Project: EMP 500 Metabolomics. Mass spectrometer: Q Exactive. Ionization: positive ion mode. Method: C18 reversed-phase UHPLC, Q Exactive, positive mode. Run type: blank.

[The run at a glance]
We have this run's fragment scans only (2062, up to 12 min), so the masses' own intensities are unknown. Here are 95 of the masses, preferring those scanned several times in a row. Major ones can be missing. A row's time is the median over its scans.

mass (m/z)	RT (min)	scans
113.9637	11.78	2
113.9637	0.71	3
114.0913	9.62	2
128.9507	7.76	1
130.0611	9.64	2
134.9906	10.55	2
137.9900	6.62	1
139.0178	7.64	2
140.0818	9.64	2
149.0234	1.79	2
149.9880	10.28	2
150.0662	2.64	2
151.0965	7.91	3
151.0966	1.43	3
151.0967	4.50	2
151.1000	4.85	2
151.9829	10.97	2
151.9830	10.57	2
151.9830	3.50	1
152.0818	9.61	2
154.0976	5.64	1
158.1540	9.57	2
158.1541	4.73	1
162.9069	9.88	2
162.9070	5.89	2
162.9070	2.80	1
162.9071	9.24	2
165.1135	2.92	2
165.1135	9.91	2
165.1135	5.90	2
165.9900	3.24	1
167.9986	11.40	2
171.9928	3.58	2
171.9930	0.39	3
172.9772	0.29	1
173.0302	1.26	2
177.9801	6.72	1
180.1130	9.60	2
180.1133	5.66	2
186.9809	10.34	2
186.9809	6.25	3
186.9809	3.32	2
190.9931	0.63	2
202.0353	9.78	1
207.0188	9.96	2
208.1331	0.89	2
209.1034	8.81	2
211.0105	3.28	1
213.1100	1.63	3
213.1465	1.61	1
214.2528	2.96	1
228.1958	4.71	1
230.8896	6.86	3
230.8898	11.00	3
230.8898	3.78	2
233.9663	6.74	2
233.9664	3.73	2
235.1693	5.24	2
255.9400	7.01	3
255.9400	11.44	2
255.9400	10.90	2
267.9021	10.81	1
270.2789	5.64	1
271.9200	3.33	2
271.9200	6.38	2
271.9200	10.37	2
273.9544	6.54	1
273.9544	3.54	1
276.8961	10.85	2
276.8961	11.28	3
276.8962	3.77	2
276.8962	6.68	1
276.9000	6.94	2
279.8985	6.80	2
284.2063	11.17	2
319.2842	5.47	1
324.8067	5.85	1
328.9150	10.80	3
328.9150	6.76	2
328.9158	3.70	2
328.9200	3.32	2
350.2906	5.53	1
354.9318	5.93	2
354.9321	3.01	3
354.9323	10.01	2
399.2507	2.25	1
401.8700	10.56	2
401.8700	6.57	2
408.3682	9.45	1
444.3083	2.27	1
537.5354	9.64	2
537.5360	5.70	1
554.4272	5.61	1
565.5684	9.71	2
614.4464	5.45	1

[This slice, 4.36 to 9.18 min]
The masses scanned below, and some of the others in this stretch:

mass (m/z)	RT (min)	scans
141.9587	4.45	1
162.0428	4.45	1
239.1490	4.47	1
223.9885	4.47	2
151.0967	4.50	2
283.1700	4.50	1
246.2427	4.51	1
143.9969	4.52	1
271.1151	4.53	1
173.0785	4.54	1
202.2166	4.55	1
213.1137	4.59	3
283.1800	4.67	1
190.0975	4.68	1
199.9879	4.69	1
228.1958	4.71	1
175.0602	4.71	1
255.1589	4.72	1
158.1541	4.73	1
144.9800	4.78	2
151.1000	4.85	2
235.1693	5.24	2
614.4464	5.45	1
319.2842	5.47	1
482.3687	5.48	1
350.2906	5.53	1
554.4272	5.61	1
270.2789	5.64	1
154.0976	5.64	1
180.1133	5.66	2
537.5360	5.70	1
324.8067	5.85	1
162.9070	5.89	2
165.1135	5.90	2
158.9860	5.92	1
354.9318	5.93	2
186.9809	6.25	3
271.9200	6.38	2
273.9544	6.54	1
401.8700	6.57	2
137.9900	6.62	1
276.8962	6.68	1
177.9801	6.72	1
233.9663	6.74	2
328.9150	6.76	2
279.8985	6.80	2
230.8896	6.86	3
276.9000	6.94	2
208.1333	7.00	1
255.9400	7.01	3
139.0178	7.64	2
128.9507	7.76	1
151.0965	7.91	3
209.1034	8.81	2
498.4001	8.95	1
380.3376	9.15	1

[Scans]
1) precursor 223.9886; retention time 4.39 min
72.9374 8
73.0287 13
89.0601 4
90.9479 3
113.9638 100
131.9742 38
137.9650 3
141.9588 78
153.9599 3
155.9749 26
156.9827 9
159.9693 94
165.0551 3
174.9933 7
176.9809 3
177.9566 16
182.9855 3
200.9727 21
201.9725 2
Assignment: Reads as inorganic or metal-containing ion. Estimated probability 0.80.

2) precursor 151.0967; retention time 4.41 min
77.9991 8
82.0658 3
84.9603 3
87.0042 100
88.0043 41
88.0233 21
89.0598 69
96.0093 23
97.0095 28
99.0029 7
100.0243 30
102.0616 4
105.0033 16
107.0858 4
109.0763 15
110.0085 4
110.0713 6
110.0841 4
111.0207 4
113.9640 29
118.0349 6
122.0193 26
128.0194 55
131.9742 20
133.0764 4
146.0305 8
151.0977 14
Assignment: Composition C6H15O4+; not identified further. Some main peaks are unassigned, so the spectrum may be mixed.

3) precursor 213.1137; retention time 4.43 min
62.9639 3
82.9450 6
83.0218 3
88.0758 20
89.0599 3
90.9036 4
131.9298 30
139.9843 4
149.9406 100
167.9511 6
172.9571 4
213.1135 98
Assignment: Reads as inorganic or metal-containing ion. Estimated probability 0.80.

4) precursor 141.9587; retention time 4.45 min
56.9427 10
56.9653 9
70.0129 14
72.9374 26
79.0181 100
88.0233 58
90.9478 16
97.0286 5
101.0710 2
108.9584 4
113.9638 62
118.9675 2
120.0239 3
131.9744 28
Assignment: Reads as inorganic or metal-containing ion. Estimated probability 0.80.

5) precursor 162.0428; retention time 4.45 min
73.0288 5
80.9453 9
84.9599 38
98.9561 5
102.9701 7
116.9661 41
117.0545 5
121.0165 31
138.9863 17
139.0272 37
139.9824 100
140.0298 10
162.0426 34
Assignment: Not annotated.

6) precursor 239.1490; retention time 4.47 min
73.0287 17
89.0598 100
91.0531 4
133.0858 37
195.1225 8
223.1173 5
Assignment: [M+H]+ of C10H22O6, probably pentaethylene glycol, OCCOCCOCCOCCOCCO. Estimated probability 0.87. Class: Organooxygen compounds.
Candidates for C10H22O6 [M+H]+, with the chance of each: 0.87 pentaethylene glycol, OCCOCCOCCOCCOCCO; 0.13 something else
Peak formulas, by exact mass: 223.1173 C9H19O6+; 195.1225 C8H19O5+; 133.0858 C6H13O3+; 89.0598 C4H9O2+; 73.0287 C3H5O2+

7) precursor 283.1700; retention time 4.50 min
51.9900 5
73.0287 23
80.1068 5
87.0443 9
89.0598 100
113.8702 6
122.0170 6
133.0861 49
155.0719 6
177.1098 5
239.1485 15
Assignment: By mass alone: 133.0861 C6H13O3+, 89.0598 C4H9O2+, 87.0443 C4H7O2+, 73.0287 C3H5O2+. Commonly read as 133.0861 (polyethylene glycol unit), 89.0598 (polyethylene glycol unit), though other structures fit.

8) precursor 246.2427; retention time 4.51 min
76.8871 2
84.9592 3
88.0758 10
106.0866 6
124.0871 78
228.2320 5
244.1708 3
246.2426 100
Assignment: Composition C14H32NO2+; not identified further.

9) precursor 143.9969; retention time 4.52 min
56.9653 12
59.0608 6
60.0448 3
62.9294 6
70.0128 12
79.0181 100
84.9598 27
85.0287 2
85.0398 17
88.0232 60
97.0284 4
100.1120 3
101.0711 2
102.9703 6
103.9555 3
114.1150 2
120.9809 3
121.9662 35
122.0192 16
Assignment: By mass alone: 79.0181 C5H3O+.

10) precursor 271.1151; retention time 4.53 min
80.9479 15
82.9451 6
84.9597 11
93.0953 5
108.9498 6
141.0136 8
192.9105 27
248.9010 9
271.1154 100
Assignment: Composition C11H20NaO6+; not identified further. Another ion of the same compound would help confirm this.

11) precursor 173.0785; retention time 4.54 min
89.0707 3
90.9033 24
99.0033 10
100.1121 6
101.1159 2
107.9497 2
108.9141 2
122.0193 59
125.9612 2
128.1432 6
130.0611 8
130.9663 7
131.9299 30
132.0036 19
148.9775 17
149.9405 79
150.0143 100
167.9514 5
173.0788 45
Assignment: Ion formula probably C6H14NaO4+. This scan alone may not settle the call. Some main peaks are unassigned, so the spectrum may be mixed.

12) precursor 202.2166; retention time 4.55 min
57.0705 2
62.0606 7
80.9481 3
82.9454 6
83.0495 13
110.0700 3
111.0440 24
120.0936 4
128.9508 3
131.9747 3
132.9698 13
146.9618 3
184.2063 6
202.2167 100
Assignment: Likely formula C12H27NO ([M+H]+, ion C12H28NO+).

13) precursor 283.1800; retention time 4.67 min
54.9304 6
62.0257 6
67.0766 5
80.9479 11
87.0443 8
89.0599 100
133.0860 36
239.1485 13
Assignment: Formula candidates: C10H27N4O3S+, score 0.33. By mass alone: 133.0860 C6H13O3+, 89.0599 C4H9O2+. Commonly read as 133.0860 (polyethylene glycol unit), 89.0599 (polyethylene glycol unit), though other structures fit.

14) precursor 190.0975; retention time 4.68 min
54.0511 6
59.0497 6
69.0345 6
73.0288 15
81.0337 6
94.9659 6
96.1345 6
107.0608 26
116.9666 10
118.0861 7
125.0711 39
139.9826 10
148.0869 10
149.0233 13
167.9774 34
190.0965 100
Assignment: Composition C10H12N3O+; not identified further. This scan alone may not settle the call.

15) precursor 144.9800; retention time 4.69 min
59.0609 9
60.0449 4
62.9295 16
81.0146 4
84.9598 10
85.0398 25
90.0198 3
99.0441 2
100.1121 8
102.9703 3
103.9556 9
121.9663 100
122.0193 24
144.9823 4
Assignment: Reads as inorganic or metal-containing ion. This scan alone may not settle the call. Estimated probability 0.78.

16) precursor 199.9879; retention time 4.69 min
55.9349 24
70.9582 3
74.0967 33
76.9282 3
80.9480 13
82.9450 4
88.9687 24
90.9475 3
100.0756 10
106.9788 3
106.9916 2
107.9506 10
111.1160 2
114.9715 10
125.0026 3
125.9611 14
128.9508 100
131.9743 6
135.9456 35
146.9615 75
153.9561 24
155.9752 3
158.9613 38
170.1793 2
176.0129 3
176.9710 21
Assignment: Reads as inorganic or metal-containing ion. Estimated probability 0.80.

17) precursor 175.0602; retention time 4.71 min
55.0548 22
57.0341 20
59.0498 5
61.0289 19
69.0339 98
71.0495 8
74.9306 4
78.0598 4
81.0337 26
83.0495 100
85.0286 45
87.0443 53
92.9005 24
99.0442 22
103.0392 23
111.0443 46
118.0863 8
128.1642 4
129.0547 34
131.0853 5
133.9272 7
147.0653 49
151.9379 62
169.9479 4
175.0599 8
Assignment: Likely formula C7H10O5 ([M+H]+, ion C7H11O5+). Estimated probability 0.73.
Candidates, with the chance of each: 0.24 O=COC1COC2C(O)COC12 as [M+H]+; 0.06 [2-(3,4-dihydroxyoxolan-2-yl)-2-hydroxyethyl] formate, O=COCC(O)C1OCC(O)C1O as [M+H-H2O]+; 0.06 3,5,10,11-tetraoxatricyclo[6.2.1.02,6]undecan-7-ol, OC1C2COC(O2)C2OCOC12 as [M+H]+; 0.64 something else
Peak formulas, by exact mass: 175.0599 precursor; 147.0653 C6H11O4+; 129.0547 C6H9O3+; 111.0443 C6H7O2+; 103.0392 C4H7O3+; 99.0442 C5H7O2+; 87.0443 C4H7O2+; 85.0286 C4H5O2+; 83.0495 C5H7O+; 81.0337 C5H5O+; 71.0495 C4H7O+; 69.0339 C4H5O+; 61.0289 C2H5O2+; 59.0498 C3H7O+; 57.0341 C3H5O+; 55.0548 C4H7+

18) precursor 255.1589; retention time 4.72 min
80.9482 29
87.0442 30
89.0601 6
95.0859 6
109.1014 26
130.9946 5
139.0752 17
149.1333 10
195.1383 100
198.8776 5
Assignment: Likely formula C14H22O4 ([M+H]+, ion C14H23O4+). Estimated probability 0.85.
Peak formulas, by exact mass: 195.1383 C12H19O2+; 149.1333 C11H17+; 139.0752 C8H11O2+; 109.1014 C8H13+; 95.0859 C7H11+; 87.0442 C4H7O2+

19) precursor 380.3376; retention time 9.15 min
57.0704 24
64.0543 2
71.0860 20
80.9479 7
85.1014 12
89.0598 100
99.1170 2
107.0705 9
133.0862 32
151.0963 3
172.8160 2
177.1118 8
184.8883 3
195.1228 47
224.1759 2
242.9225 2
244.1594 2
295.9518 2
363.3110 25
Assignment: [M+NH4]+ of C20H42O5: 3,6,9,12-Tetraoxatetracosan-1-ol, CCCCCCCCCCCCOCCOCCOCCOCCO, or an isomer much like it. Estimated probability 0.93. Class: Organooxygen compounds.
Candidates for C20H42O5 [M+NH4]+, with the chance of each: 0.39 3,6,9,12-Tetraoxatetracosan-1-ol, CCCCCCCCCCCCOCCOCCOCCOCCO; 0.03 2-[2-[2-[2-(3-methylundecoxy)ethoxy]ethoxy]ethoxy]ethanol, CCCCCCCCC(C)CCOCCOCCOCCOCCO; 0.58 something else
Peak formulas, by exact mass: 363.3110 C20H43O5+; 195.1228 C8H19O5+; 107.0705 C4H11O3+; 85.1014 C6H13+; 71.0860 C5H11+; 57.0704 C4H9+

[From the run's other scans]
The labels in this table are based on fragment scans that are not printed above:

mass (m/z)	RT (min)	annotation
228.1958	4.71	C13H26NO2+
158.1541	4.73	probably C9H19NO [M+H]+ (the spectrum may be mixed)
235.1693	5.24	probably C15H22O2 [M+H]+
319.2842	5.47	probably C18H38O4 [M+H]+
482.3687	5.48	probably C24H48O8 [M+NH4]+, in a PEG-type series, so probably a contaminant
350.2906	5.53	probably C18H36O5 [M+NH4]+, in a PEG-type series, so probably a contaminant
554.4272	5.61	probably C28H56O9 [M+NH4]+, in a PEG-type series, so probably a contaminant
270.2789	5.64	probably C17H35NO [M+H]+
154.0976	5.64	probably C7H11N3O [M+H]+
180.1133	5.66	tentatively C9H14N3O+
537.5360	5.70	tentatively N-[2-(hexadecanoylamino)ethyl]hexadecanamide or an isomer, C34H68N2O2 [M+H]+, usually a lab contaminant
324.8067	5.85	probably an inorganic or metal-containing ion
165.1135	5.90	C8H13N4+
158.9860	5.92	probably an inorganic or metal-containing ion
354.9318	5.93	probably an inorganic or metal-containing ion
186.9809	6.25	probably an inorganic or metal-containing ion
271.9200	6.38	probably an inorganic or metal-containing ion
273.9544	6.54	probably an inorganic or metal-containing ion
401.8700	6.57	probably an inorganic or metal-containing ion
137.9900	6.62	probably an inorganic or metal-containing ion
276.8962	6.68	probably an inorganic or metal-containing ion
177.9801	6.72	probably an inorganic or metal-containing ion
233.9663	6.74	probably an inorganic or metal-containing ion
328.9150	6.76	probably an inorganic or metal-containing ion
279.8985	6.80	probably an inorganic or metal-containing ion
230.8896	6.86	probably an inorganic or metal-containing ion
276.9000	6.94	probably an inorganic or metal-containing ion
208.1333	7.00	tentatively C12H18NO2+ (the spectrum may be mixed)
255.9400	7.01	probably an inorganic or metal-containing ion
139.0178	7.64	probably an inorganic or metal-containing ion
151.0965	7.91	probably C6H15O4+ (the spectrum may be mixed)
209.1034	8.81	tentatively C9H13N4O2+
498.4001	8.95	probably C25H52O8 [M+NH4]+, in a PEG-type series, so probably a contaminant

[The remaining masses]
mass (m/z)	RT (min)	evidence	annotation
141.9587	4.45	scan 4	probably an inorganic or metal-containing ion
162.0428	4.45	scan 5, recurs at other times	unassigned (perhaps background, or a peak's tail)
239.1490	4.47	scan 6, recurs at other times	likely pentaethylene glycol, C10H22O6 [M+H]+, usually a lab contaminant (perhaps background, or a peak's tail)
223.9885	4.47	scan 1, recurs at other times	probably an inorganic or metal-containing ion (perhaps background, or a peak's tail)
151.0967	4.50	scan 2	probably C6H15O4+ (the spectrum may be mixed)
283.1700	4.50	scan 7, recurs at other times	unassigned (perhaps background, or a peak's tail)
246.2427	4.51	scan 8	probably C14H32NO2+
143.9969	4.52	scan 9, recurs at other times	unassigned (perhaps background, or a peak's tail)
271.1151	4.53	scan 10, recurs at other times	probably C11H20NaO6+ (perhaps background, or a peak's tail)
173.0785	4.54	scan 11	tentatively C6H14NaO4+ (the spectrum may be mixed)
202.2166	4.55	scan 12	probably C12H27NO [M+H]+
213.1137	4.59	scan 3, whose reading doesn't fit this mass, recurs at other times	unassigned (perhaps background, or a peak's tail)
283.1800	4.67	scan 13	unassigned
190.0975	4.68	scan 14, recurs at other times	probably C10H12N3O+ (perhaps background, or a peak's tail)
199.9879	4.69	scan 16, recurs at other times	probably an inorganic or metal-containing ion (perhaps background, or a peak's tail)
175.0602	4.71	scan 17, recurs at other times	probably C7H10O5 [M+H]+ (perhaps background, or a peak's tail)
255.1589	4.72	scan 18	probably C14H22O4 [M+H]+
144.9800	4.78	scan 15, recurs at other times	probably an inorganic or metal-containing ion (perhaps background, or a peak's tail)
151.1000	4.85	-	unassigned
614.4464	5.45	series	probably a PEG-type polymer or detergent, in a series 44.026 Da apart in neutral mass
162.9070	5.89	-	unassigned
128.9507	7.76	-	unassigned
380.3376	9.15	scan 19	3,6,9,12-Tetraoxatetracosan-1-ol or an isomer, C20H42O5 [M+NH4]+, usually a lab contaminant